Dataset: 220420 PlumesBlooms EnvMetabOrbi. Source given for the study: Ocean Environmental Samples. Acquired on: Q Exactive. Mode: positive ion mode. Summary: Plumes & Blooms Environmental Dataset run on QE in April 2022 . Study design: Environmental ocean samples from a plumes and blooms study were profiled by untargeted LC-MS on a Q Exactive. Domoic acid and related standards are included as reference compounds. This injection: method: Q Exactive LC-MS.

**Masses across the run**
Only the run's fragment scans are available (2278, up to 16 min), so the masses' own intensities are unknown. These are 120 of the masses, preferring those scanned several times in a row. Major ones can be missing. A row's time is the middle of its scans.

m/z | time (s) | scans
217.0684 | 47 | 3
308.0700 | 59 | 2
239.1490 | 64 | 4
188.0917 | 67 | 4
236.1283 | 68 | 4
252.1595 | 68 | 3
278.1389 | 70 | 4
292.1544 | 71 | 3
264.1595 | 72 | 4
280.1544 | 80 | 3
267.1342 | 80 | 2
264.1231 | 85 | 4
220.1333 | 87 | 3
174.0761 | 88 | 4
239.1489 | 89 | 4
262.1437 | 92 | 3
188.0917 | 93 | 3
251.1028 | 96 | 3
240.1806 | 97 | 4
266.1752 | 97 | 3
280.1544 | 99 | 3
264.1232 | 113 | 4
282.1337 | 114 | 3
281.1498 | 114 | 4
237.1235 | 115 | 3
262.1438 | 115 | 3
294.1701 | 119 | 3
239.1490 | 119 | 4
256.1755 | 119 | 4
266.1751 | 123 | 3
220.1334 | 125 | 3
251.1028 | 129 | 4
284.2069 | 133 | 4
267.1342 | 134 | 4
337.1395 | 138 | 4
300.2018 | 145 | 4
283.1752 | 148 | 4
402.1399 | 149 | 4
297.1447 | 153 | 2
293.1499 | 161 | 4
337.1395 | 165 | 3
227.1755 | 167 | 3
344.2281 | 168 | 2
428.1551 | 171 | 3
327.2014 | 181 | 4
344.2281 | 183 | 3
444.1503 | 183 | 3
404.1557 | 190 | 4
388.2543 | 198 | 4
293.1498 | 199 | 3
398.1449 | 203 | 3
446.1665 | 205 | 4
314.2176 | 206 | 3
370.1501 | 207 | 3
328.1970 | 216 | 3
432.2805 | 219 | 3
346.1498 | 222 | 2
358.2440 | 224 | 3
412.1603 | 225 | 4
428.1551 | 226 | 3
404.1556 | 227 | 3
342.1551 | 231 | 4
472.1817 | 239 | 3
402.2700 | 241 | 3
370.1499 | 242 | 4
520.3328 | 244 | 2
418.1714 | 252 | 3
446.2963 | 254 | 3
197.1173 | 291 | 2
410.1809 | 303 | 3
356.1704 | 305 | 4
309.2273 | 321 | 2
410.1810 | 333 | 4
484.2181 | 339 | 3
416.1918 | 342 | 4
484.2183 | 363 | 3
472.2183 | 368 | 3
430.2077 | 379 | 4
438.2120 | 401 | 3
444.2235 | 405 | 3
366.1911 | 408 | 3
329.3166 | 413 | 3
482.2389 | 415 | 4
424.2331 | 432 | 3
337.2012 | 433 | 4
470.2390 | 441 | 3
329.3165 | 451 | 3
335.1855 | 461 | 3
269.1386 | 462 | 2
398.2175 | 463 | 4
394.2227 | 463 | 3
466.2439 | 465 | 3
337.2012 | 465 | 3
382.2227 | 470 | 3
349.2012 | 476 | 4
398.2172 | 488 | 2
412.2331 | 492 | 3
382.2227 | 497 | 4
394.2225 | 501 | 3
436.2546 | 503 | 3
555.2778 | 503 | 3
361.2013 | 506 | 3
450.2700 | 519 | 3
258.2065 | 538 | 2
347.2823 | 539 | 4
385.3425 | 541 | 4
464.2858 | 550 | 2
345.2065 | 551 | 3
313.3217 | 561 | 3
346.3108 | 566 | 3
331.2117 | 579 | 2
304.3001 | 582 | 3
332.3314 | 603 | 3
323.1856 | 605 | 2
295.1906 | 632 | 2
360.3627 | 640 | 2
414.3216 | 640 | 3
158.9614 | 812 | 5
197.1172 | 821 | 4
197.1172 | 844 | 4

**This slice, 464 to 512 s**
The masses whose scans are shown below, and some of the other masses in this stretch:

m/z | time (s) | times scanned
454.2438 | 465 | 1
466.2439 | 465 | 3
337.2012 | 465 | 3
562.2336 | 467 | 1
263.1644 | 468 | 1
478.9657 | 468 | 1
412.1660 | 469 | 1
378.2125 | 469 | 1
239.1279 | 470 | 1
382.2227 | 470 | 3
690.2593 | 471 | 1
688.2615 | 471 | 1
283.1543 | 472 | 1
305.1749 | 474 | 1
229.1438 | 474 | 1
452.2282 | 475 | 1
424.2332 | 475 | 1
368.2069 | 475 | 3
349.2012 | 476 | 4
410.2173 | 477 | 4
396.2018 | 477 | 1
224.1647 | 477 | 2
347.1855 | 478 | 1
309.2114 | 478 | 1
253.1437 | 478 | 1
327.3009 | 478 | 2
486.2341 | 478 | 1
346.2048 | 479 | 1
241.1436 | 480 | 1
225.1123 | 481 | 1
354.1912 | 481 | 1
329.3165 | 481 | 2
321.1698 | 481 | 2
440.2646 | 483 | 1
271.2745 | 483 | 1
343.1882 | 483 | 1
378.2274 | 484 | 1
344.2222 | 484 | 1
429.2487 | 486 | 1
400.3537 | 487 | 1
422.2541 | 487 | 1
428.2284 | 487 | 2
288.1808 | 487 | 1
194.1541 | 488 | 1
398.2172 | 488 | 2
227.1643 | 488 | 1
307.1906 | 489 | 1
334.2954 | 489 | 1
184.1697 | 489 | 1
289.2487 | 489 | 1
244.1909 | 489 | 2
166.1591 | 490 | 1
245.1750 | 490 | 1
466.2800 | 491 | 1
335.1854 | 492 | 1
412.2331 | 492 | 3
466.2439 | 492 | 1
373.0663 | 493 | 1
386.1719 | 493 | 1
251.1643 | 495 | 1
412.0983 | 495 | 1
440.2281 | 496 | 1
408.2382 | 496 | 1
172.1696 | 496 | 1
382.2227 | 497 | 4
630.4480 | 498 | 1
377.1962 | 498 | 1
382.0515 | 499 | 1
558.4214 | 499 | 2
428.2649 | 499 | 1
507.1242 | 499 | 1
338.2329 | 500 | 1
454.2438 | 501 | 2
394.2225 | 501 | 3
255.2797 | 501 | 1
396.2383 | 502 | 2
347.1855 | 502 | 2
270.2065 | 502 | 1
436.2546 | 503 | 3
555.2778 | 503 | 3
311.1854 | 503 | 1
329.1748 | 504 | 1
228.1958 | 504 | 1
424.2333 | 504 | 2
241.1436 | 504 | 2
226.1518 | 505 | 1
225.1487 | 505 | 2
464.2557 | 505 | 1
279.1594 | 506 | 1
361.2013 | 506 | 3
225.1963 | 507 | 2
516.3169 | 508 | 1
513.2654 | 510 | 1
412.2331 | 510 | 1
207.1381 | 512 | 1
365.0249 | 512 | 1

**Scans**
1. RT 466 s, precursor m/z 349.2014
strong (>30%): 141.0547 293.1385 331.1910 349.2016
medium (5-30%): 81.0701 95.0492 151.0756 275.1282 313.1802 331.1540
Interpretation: The ion is C20H29O5+. Confidence 1.00.
Fragment ions:
81.0701 C6H9+
95.0492 C6H7O+
141.0547 C7H9O3+
151.0756 C9H11O2+
275.1282 C16H19O4+ loss of C4H10O
293.1385 C16H21O5+ loss of C4H8
313.1802 C20H25O3+ loss of 2 H2O
331.1910 C20H27O4+ loss of H2O
349.2016 precursor

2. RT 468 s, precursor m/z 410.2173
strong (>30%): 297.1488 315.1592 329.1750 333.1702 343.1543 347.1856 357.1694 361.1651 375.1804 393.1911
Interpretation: Likely formula C21H28O7 ([M+NH4]+, ion C21H32NO7+). Confidence 0.97.
Fragment ions:
297.1488 C19H21O3+
315.1592 C19H23O4+
329.1750 C20H25O4+
333.1702 C19H25O5+ loss of C2H7NO2
343.1543 C20H23O5+
347.1856 C20H27O5+ loss of CH5NO2
357.1694 C21H25O5+ loss of 2 H2O + NH3
361.1651 C20H25O6+
375.1804 C21H27O6+ loss of H2O + NH3
393.1911 C21H29O7+ loss of NH3

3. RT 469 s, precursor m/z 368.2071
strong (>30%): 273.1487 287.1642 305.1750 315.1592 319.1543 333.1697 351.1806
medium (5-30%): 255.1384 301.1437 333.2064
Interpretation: Likely formula C19H26O6 ([M+NH4]+, ion C19H30NO6+). Confidence 1.00.
Fragment ions:
255.1384 C17H19O2+
273.1487 C17H21O3+
287.1642 C18H23O3+
301.1437 C18H21O4+
305.1750 C18H25O4+ loss of CH5NO2
315.1592 C19H23O4+ loss of 2 H2O + NH3
319.1543 C18H23O5+
333.1697 C19H25O5+ loss of H2O + NH3
351.1806 C19H27O6+ loss of NH3

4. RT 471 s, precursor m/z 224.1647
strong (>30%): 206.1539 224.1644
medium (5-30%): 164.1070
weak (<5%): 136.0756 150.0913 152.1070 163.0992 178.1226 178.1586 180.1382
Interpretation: Likely formula C13H21NO2 ([M+H]+, ion C13H22NO2+). Confidence 0.86.
Fragment ions:
150.0913 C9H12NO+ loss of C4H10O
152.1070 C9H14NO+ loss of C4H8O
164.1070 C10H14NO+ loss of C3H8O
178.1226 C11H16NO+ loss of C2H6O
206.1539 C13H20NO+ loss of H2O
224.1644 precursor

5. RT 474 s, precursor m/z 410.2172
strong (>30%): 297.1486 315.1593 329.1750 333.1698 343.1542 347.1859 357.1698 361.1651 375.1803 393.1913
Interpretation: Likely formula C21H28O7 ([M+NH4]+, ion C21H32NO7+). Confidence 0.93.
Fragment ions:
297.1486 C19H21O3+
315.1593 C19H23O4+
329.1750 C20H25O4+
333.1698 C19H25O5+ loss of C2H7NO2
343.1542 C20H23O5+
347.1859 C20H27O5+ loss of CH5NO2
357.1698 C21H25O5+ loss of 2 H2O + NH3
361.1651 C20H25O6+
375.1803 C21H27O6+ loss of H2O + NH3
393.1913 C21H29O7+ loss of NH3

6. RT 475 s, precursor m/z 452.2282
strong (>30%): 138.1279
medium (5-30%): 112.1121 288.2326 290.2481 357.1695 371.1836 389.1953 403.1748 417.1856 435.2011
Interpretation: The ion is C23H34NO8+. Confidence 0.97.
Fragment ions:
288.2326 C19H30NO+
290.2481 C19H32NO+
357.1695 C21H25O5+
389.1953 C22H29O6+ loss of CH5NO2
403.1748 C22H27O7+
435.2011 C23H31O8+ loss of NH3

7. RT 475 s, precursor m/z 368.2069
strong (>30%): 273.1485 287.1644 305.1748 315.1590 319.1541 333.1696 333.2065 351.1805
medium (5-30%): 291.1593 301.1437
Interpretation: Likely formula C19H26O6 ([M+NH4]+, ion C19H30NO6+). Confidence 0.99.
Fragment ions:
273.1485 C17H21O3+
287.1644 C18H23O3+
291.1593 C17H23O4+ loss of C2H7NO2
301.1437 C18H21O4+
305.1748 C18H25O4+ loss of CH5NO2
315.1590 C19H23O4+ loss of 2 H2O + NH3
319.1541 C18H23O5+
333.1696 C19H25O5+ loss of H2O + NH3
351.1805 C19H27O6+ loss of NH3

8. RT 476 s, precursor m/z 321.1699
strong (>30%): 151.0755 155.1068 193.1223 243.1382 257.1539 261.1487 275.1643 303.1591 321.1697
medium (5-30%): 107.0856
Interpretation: The ion is C18H25O5+. Confidence 1.00.
Fragment ions:
107.0856 C8H11+
151.0755 C9H11O2+
155.1068 C9H15O2+
193.1223 C12H17O2+
243.1382 C16H19O2+ loss of C2H6O3
257.1539 C17H21O2+ loss of CH2O2 + H2O
261.1487 C16H21O3+ loss of C2H4O2
275.1643 C17H23O3+ loss of CH2O2
303.1591 C18H23O4+ loss of H2O
321.1697 precursor

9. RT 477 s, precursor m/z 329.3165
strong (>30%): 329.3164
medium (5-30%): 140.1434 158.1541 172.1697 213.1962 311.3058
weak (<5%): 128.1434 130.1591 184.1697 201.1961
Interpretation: Likely formula C19H40N2O2 ([M+H]+, ion C19H41N2O2+). Confidence 0.97. Likely class: Carboxylic acids and derivatives.
Chance of each structure for C19H40N2O2 [M+H]+:
CCCCCCCCNC(=O)CCNCCC(O)CCCCC (in silico) (0.11)
other (0.89)
Fragment ions:
128.1434 C8H18N+
130.1591 C8H20N+
140.1434 C9H18N+
158.1541 C9H20NO+
172.1697 C10H22NO+
184.1697 C11H22NO+
201.1961 C11H25N2O+
213.1962 C12H25N2O+
311.3058 C19H39N2O+ loss of H2O
329.3164 precursor

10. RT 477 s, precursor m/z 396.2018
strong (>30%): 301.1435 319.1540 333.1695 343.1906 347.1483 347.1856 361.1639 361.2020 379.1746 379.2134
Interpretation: Likely formula C20H26O7 ([M+NH4]+, ion C20H30NO7+). Confidence 0.91.
Fragment ions:
301.1435 C18H21O4+
319.1540 C18H23O5+ loss of C2H7NO2
333.1695 C19H25O5+ loss of CH5NO2
347.1483 C19H23O6+
361.1639 C20H25O6+ loss of H2O + NH3
379.1746 C20H27O7+ loss of NH3

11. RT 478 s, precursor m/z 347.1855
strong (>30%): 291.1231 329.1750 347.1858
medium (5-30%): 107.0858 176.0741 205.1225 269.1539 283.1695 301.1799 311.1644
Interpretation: The ion is C20H27O5+. Confidence 1.00.
Fragment ions:
107.0858 C8H11+
205.1225 C13H17O2+
269.1539 C18H21O2+ loss of C2H6O3
283.1695 C19H23O2+ loss of CH2O2 + H2O
291.1231 C16H19O5+ loss of C4H8
301.1799 C19H25O3+ loss of CH2O2
311.1644 C20H23O3+ loss of 2 H2O
329.1750 C20H25O4+ loss of H2O
347.1858 precursor

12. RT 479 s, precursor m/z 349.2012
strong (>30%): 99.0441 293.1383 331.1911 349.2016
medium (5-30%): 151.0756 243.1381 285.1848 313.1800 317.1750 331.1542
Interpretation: The ion is C20H29O5+. Confidence 0.99.
Fragment ions:
99.0441 C5H7O2+
151.0756 C9H11O2+
243.1381 C16H19O2+
285.1848 C19H25O2+ loss of CH2O2 + H2O
293.1383 C16H21O5+ loss of C4H8
313.1800 C20H25O3+ loss of 2 H2O
317.1750 C19H25O4+ loss of CH4O
331.1911 C20H27O4+ loss of H2O
349.2016 precursor

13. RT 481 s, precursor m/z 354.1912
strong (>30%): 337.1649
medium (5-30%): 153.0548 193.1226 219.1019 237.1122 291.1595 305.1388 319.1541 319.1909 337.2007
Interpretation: Likely formula C18H24O6 ([M+NH4]+, ion C18H28NO6+). Confidence 0.99.
Fragment ions:
153.0548 C8H9O3+
193.1226 C12H17O2+
219.1019 C13H15O3+
237.1122 C13H17O4+
291.1595 C17H23O4+ loss of CH5NO2
305.1388 C17H21O5+
319.1541 C18H23O5+ loss of H2O + NH3
337.1649 C18H25O6+ loss of NH3

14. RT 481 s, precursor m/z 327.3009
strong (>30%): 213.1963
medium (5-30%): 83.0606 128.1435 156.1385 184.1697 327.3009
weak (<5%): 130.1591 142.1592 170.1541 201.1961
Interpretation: Likely formula C19H38N2O2 ([M+H]+, ion C19H39N2O2+). Confidence 0.88.
Fragment ions:
83.0606 C4H7N2+
128.1435 C8H18N+
142.1592 C9H20N+
156.1385 C9H18NO+
184.1697 C11H22NO+
213.1963 C12H25N2O+
327.3009 precursor

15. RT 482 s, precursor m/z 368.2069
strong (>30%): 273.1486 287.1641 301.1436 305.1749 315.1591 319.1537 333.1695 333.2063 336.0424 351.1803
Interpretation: Likely formula C19H26O6 ([M+NH4]+, ion C19H30NO6+). Confidence 0.97.
Fragment ions:
273.1486 C17H21O3+
287.1641 C18H23O3+
301.1436 C18H21O4+
305.1749 C18H25O4+ loss of CH5NO2
315.1591 C19H23O4+ loss of 2 H2O + NH3
319.1537 C18H23O5+
333.1695 C19H25O5+ loss of H2O + NH3
351.1803 C19H27O6+ loss of NH3

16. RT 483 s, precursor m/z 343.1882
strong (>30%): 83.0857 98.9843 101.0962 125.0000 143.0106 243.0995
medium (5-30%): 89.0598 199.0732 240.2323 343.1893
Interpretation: [M+H]+ of C14H31O7P; best candidate, uncertain: bis(2-butoxyethyl) 2-hydroxyethyl phosphate, CCCCOCCOP(=O)(OCCO)OCCOCCCC. Confidence 0.63. Likely class: Organic phosphoric acids and derivatives.
Chance of each structure for C14H31O7P [M+H]+:
bis(2-butoxyethyl) 2-hydroxyethyl phosphate, CCCCOCCOP(=O)(OCCO)OCCOCCCC (0.63)
CCCCOCCOCCOP(=O)(O)OCCOCCCC (in silico) (0.05)
other (0.32)
Fragment ions:
83.0857 C6H11+
89.0598 C4H9O2+
98.9843 H4O4P+
101.0962 C6H13O+
125.0000 C2H6O4P+
143.0106 C2H8O5P+
199.0732 C6H16O5P+
243.0995 C8H20O6P+
343.1893 precursor

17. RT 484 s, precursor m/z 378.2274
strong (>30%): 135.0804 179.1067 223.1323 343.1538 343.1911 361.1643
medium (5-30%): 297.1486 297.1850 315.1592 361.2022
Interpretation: [M+NH4]+ of C21H28O5; a weak lead is CC(C)(c1ccc(OCCO)cc1)c1ccc(OCCOCCO)cc1 or something close to it. Confidence 0.50.
Chance of each structure for C21H28O5 [M+NH4]+:
CC(C)(c1ccc(OCCO)cc1)c1ccc(OCCOCCO)cc1 (0.24)
other (0.76)
Fragment ions:
135.0804 C9H11O+
179.1067 C11H15O2+
223.1323 C13H19O3+
297.1486 C19H21O3+
297.1850 C20H25O2+
315.1592 C19H23O4+
343.1911 C21H27O4+ loss of H2O + NH3
361.2022 C21H29O5+ loss of NH3

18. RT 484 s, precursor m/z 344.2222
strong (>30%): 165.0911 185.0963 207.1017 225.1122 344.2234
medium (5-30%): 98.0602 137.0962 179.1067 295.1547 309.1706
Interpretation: Likely formula C21H29NO3 ([M+H]+, ion C21H30NO3+). Confidence 0.71.
Fragment ions:
98.0602 C5H8NO+
137.0962 C9H13O+
165.0911 C10H13O2+
179.1067 C11H15O2+
185.0963 C13H13O+
207.1017 C12H15O3+
344.2234 precursor

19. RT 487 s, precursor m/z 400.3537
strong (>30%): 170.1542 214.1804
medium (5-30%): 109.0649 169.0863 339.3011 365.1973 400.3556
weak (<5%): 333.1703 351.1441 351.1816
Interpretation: Likely formula C22H45N3O3 ([M+H]+, ion C22H46N3O3+). Confidence 0.80.
Chance of each structure for C22H45N3O3 [M+H]+:
CCCCCCCC(=O)NCCN(CCO)CCNC(=O)CCCCCCC (0.25)
other (0.75)
Fragment ions:
109.0649 C7H9O+
169.0863 C9H13O3+
170.1542 C10H20NO+
214.1804 C12H24NO2+
339.3011 C20H39N2O2+ loss of C2H7NO
400.3556 precursor

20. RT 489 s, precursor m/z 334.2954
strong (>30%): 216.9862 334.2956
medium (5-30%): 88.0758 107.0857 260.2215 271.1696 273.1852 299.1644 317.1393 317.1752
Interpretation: Best ion formula, uncertain: C18H40NO4+. The call may need more than this one scan. Some main peaks are unassigned, so the spectrum may be mixed.

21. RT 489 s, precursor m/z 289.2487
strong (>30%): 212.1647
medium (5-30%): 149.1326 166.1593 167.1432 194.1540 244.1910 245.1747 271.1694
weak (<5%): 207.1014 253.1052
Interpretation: Best ion formula, uncertain: C15H33N2O3+. This scan alone may not settle the call. Confidence 0.75.
Fragment ions:
149.1326 C11H17+
194.1540 C12H20NO+
212.1647 C12H22NO2+
244.1910 C13H26NO3+ loss of C2H7N

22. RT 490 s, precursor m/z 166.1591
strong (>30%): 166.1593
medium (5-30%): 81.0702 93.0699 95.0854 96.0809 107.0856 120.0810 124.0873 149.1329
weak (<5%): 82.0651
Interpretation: The ion is C11H20N+. Confidence 0.99.
Fragment ions:
81.0702 C6H9+ loss of C5H11N
82.0651 C5H8N+ loss of C6H12
93.0699 C7H9+ loss of C4H11N
95.0854 C7H11+ loss of C4H9N
96.0809 C6H10N+ loss of C5H10
107.0856 C8H11+ loss of C3H9N
149.1329 C11H17+ loss of NH3
166.1593 precursor

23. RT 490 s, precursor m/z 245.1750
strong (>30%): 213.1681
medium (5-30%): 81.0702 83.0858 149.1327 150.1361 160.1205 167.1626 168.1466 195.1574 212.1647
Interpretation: Best ion formula, uncertain: C13H25O4+. Some main peaks are unassigned, so the spectrum may be mixed.

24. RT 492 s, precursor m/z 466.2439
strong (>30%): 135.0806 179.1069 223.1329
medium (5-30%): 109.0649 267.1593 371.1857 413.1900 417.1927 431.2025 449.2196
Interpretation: Likely formula C24H32O8 ([M+NH4]+, ion C24H36NO8+). Confidence 0.89.
Fragment ions:
109.0649 C7H9O+
135.0806 C9H11O+
179.1069 C11H15O2+
223.1329 C13H19O3+
267.1593 C15H23O4+
371.1857 C22H27O5+

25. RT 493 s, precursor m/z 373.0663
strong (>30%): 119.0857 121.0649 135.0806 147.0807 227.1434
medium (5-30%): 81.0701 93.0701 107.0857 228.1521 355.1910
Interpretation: Ranked ion formulas (unconfirmed): C17H13N2O8+ 0.15; C17H18BrN4O+ 0.12; C14H19ClNaO8+ 0.11. By mass alone: 135.0806 C9H11O+, 121.0649 C8H9O+, 119.0857 C9H11+, 107.0857 C8H11+, 93.0701 C7H9+, 81.0701 C6H9+.

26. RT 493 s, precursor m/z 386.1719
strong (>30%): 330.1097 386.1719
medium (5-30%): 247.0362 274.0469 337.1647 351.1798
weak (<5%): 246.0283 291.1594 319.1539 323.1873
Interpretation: Neutral losses: C4H8 to 330.1097.

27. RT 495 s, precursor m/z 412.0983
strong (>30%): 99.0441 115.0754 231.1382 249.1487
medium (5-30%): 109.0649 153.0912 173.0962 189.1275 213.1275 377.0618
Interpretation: Ranked ion formulas (unconfirmed): C19H23ClNO5S+ 0.15. Neutral losses: H2O + NH3 to 377.0618. By mass alone: 153.0912 C9H13O2+, 115.0754 C6H11O2+, 109.0649 C7H9O+, 99.0441 C5H7O2+.

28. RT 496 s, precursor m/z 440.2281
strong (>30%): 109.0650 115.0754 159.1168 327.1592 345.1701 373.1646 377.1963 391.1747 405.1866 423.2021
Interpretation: The ion is C22H34NO8+. Confidence 1.00.
Fragment ions:
109.0650 C7H9O+
115.0754 C6H11O2+
159.1168 C12H15+
327.1592 C20H23O4+
345.1701 C20H25O5+
373.1646 C21H25O6+
377.1963 C21H29O6+ loss of CH5NO2
391.1747 C21H27O7+
423.2021 C22H31O8+ loss of NH3

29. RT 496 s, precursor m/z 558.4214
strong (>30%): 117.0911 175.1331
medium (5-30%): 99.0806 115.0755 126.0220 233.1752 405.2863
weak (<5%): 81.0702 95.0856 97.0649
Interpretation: [M+NH4]+ of C27H56O10; best candidate, uncertain: PPG (9), CC(O)COC(C)COC(C)COC(C)COC(C)COC(C)COC(C)COC(C)COC(C)CO. Confidence 0.63. Likely class: Organooxygen compounds.
Chance of each structure for C27H56O10 [M+NH4]+:
PPG (9), CC(O)COC(C)COC(C)COC(C)COC(C)COC(C)COC(C)COC(C)COC(C)CO (0.63)
other (0.37)
Fragment ions:
81.0702 C6H9+
95.0856 C7H11+
97.0649 C6H9O+
99.0806 C6H11O+
115.0755 C6H11O2+
117.0911 C6H13O2+
175.1331 C9H19O3+
233.1752 C12H25O4+

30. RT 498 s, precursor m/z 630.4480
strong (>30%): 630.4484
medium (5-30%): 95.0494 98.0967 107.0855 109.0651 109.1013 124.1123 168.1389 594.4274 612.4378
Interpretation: Best ion formula, uncertain: C36H60N3O6+. Confidence 0.80.
Chance of each structure for C36H59N3O6 [M+H]+:
CCCCCCCC(=O)CCCCCCC=CC(C(=NC(Cc1ccc(OCCCC)cc1)C(N)=O)NO)C(CCC)C(=O)O (0.10)
CCC1C=CCCC2(CC3CCC4C(C(=O)OCCCCCCCCCCCCCC(=O)[O-])C5(CCCC(C)O5)NC(=[N+]34)N2)O1 (0.06)
other (0.84)
Fragment ions:
95.0494 C6H7O+
98.0967 C6H12N+
107.0855 C8H11+
109.0651 C7H9O+
109.1013 C8H13+
124.1123 C8H14N+
168.1389 C10H18NO+
594.4274 C36H56N3O4+ loss of 2 H2O
612.4378 C36H58N3O5+ loss of H2O
630.4484 precursor

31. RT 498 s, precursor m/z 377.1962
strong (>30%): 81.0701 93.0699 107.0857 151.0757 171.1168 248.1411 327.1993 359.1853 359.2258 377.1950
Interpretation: Likely formula C21H28O6 ([M+H]+, ion C21H29O6+). Confidence 0.83.
Fragment ions:
81.0701 C6H9+
93.0699 C7H9+
107.0857 C8H11+
151.0757 C9H11O2+
171.1168 C13H15+
248.1411 C15H20O3+•
359.1853 C21H27O5+ loss of H2O
377.1950 precursor

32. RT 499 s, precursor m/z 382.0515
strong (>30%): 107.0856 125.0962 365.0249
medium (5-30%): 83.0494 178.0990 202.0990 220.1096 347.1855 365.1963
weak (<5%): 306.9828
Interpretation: Ranked ion formulas (unconfirmed): C17H17ClNO5S+ 0.27. Neutral losses: NH3 to 365.0249. By mass alone: 125.0962 C8H13O+, 107.0856 C8H11+, 83.0494 C5H7O+.

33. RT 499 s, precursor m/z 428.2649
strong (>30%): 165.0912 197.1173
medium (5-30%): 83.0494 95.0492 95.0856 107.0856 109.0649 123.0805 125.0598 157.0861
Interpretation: Likely formula C22H37NO7 ([M+H]+, ion C22H38NO7+). Confidence 0.89.
Fragment ions:
83.0494 C5H7O+
95.0492 C6H7O+
95.0856 C7H11+
107.0856 C8H11+
109.0649 C7H9O+
123.0805 C8H11O+
125.0598 C7H9O2+
157.0861 C8H13O3+
165.0912 C10H13O2+
197.1173 C11H17O3+

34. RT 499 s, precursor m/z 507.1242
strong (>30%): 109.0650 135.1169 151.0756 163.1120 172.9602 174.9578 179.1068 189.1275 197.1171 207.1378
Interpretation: By mass alone: 163.1120 C11H15O+, 151.0756 C9H11O2+, 135.1169 C10H15+, 109.0650 C7H9O+.

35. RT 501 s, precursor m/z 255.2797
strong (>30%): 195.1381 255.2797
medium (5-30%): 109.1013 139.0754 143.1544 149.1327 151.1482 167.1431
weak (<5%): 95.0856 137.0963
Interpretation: By mass alone: 143.1544 C8H19N2+.

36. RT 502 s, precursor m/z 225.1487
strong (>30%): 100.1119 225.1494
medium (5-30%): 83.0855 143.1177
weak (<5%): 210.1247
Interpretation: The ion is C13H21O3+. This scan alone may not settle the call.

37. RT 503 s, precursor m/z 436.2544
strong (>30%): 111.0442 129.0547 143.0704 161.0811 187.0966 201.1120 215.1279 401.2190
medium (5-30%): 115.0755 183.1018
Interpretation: Likely formula C20H34O9 ([M+NH4]+, ion C20H38NO9+). Confidence 1.00.
Fragment ions:
111.0442 C6H7O2+
115.0755 C6H11O2+
129.0547 C6H9O3+
143.0704 C7H11O3+
161.0811 C7H13O4+
183.1018 C10H15O3+
187.0966 C9H15O4+
201.1120 C10H17O4+
215.1279 C11H19O4+

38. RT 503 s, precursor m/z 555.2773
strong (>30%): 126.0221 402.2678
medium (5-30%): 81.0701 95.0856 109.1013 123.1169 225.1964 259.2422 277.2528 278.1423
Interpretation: Likely formula C24H46N2O8S2 ([M+H]+, ion C24H47N2O8S2+). Confidence 0.76.
Fragment ions:
81.0701 C6H9+
95.0856 C7H11+
109.1013 C8H13+
123.1169 C9H15+
126.0221 C2H8NO3S+
225.1964 C13H25N2O+
259.2422 C19H31+
277.2528 C19H33O+
278.1423 C12H24NO4S+
402.2678 C21H40NO4S+

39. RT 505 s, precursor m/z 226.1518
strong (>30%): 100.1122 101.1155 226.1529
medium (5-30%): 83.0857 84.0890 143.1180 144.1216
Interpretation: The ion is C13H21O3+. What was isolated is the M+1 isotope of that ion.

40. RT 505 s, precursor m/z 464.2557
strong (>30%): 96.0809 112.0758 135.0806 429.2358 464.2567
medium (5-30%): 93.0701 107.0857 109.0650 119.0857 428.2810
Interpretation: Ranked ion formulas (unconfirmed): C25H39NO5P+ 0.10. By mass alone: 135.0806 C9H11O+, 119.0857 C9H11+, 112.0758 C6H10NO+, 109.0650 C7H9O+, 107.0857 C8H11+, 96.0809 C6H10N+, 93.0701 C7H9+.

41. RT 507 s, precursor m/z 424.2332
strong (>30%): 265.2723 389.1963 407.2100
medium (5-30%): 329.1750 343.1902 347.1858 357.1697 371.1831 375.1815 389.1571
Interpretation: Likely formula C22H30O7 ([M+NH4]+, ion C22H34NO7+). Confidence 0.96. Likely class: Prenol lipids.
Fragment ions:
329.1750 C20H25O4+
343.1902 C21H27O4+
347.1858 C20H27O5+ loss of C2H7NO2
357.1697 C21H25O5+
375.1815 C21H27O6+
389.1963 C22H29O6+ loss of H2O + NH3

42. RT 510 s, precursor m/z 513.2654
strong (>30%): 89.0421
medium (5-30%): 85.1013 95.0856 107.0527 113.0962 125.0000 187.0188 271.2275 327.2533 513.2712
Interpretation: By mass alone: 113.0962 C7H13O+, 95.0856 C7H11+, 85.1013 C6H13+.

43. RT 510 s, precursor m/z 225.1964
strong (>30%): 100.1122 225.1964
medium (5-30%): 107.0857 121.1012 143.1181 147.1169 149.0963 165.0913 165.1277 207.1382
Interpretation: [M+H]+ of C13H24N2O; best candidate, uncertain: Dicyclohexylurea, O=C(NC1CCCCC1)NC1CCCCC1. Confidence 0.70.
Chance of each structure for C13H24N2O [M+H]+:
Dicyclohexylurea, O=C(NC1CCCCC1)NC1CCCCC1 (0.70)
other (0.30)
Fragment ions:
100.1122 C6H14N+
107.0857 C8H11+
121.1012 C9H13+
143.1181 C7H15N2O+ loss of C6H10
147.1169 C11H15+
165.1277 C11H17O+ loss of C2H8N2
225.1964 precursor

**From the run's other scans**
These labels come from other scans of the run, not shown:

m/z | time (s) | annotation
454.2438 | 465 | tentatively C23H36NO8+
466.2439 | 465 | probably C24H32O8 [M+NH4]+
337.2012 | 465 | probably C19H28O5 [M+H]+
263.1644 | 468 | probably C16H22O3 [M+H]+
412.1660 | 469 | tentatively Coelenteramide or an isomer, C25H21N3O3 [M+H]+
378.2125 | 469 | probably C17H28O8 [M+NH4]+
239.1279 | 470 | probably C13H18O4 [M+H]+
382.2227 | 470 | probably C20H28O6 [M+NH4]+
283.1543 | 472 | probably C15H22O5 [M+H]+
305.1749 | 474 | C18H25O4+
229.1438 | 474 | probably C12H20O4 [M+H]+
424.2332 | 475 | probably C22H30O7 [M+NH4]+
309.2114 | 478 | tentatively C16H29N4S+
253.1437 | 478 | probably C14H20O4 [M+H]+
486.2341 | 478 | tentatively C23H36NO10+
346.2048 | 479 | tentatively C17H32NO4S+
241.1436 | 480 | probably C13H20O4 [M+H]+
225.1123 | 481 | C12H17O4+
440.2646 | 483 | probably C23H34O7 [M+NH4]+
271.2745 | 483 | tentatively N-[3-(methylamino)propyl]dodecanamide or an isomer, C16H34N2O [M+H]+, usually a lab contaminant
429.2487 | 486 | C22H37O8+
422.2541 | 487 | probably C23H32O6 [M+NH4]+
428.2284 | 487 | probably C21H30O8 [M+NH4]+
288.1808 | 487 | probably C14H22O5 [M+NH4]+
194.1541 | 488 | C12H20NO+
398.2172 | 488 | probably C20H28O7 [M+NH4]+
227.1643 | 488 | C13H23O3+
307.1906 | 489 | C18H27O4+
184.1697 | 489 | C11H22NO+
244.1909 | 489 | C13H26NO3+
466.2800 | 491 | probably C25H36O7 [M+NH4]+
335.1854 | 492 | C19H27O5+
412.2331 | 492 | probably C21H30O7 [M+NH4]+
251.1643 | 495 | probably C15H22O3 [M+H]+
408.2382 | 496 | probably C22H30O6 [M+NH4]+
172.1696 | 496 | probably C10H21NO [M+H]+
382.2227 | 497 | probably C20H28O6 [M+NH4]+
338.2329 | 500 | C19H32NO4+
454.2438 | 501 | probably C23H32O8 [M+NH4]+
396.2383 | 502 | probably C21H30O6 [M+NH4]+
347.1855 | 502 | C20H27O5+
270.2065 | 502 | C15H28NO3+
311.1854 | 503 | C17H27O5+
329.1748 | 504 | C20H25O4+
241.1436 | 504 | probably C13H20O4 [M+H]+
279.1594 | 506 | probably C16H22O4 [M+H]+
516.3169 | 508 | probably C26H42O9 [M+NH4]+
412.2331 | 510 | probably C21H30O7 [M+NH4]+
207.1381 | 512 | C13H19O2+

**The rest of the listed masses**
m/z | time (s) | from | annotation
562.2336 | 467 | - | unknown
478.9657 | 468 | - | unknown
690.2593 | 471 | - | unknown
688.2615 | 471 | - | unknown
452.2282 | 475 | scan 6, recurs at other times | C23H34NO8+ (perhaps background, or a peak's tail)
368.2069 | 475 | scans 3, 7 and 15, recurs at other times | probably C19H26O6 [M+NH4]+ (perhaps background, or a peak's tail)
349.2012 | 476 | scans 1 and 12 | C20H29O5+
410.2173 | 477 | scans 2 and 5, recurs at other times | probably C21H28O7 [M+NH4]+ (perhaps background, or a peak's tail)
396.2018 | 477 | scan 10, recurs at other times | probably C20H26O7 [M+NH4]+ (perhaps background, or a peak's tail)
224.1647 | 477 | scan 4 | probably C13H21NO2 [M+H]+
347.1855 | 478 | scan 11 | C20H27O5+
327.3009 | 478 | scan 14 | probably C19H38N2O2 [M+H]+
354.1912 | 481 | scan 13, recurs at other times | probably C18H24O6 [M+NH4]+ (perhaps background, or a peak's tail)
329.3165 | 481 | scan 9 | probably C19H40N2O2 [M+H]+
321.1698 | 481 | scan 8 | C18H25O5+
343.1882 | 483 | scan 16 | tentatively bis(2-butoxyethyl) 2-hydroxyethyl phosphate, C14H31O7P [M+H]+, usually a lab contaminant
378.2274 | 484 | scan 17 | tentatively CC(C)(c1ccc(OCCO)cc1)c1ccc(OCCOCCO)cc1 or an isomer, C21H28O5 [M+NH4]+, usually a lab contaminant
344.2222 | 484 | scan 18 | probably C21H29NO3 [M+H]+
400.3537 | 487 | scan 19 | probably C22H45N3O3 [M+H]+
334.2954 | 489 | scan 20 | tentatively C18H40NO4+ (the spectrum may be mixed)
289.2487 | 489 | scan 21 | tentatively C15H33N2O3+
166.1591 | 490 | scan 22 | C11H20N+
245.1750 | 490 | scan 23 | tentatively C13H25O4+ (the spectrum may be mixed)
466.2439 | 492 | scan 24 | probably C24H32O8 [M+NH4]+
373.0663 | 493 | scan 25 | unknown
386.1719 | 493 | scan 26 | unknown
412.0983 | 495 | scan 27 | unknown
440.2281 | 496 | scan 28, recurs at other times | C22H34NO8+ (perhaps background, or a peak's tail)
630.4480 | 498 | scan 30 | tentatively C36H60N3O6+
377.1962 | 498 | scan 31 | probably C21H28O6 [M+H]+
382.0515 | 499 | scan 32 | unknown
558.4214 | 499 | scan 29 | tentatively PPG (9), C27H56O10 [M+NH4]+, usually a lab contaminant
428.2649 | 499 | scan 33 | probably C22H37NO7 [M+H]+
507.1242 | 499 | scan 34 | unknown
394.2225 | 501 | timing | probably [M+NH4]+ of the molecule that gives 377.1962 (C21H28O6)
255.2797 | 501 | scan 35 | unknown
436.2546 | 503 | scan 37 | probably C20H34O9 [M+NH4]+
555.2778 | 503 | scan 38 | probably C24H46N2O8S2 [M+H]+
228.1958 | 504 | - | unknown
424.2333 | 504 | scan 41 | probably C22H30O7 [M+NH4]+
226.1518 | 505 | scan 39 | perhaps an isotope peak of C13H21O3+
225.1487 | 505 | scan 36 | probably C13H21O3+
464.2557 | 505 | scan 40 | unknown
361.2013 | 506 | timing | probably [M+H-H2O]+ of the molecule that gives 396.2383 (C21H30O6)
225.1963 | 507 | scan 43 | tentatively Dicyclohexylurea, C13H24N2O [M+H]+, usually a lab contaminant
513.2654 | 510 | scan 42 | unknown
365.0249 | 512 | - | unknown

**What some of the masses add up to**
- At 498 s, 2 masses probably come from one molecule, C21H28O6: 377.1962 [M+H]+ and 394.2225 [M+NH4]+.
- At 502 s, 2 masses probably come from one molecule, C21H30O6: 396.2383 [M+NH4]+ and 361.2013 [M+H-H2O]+.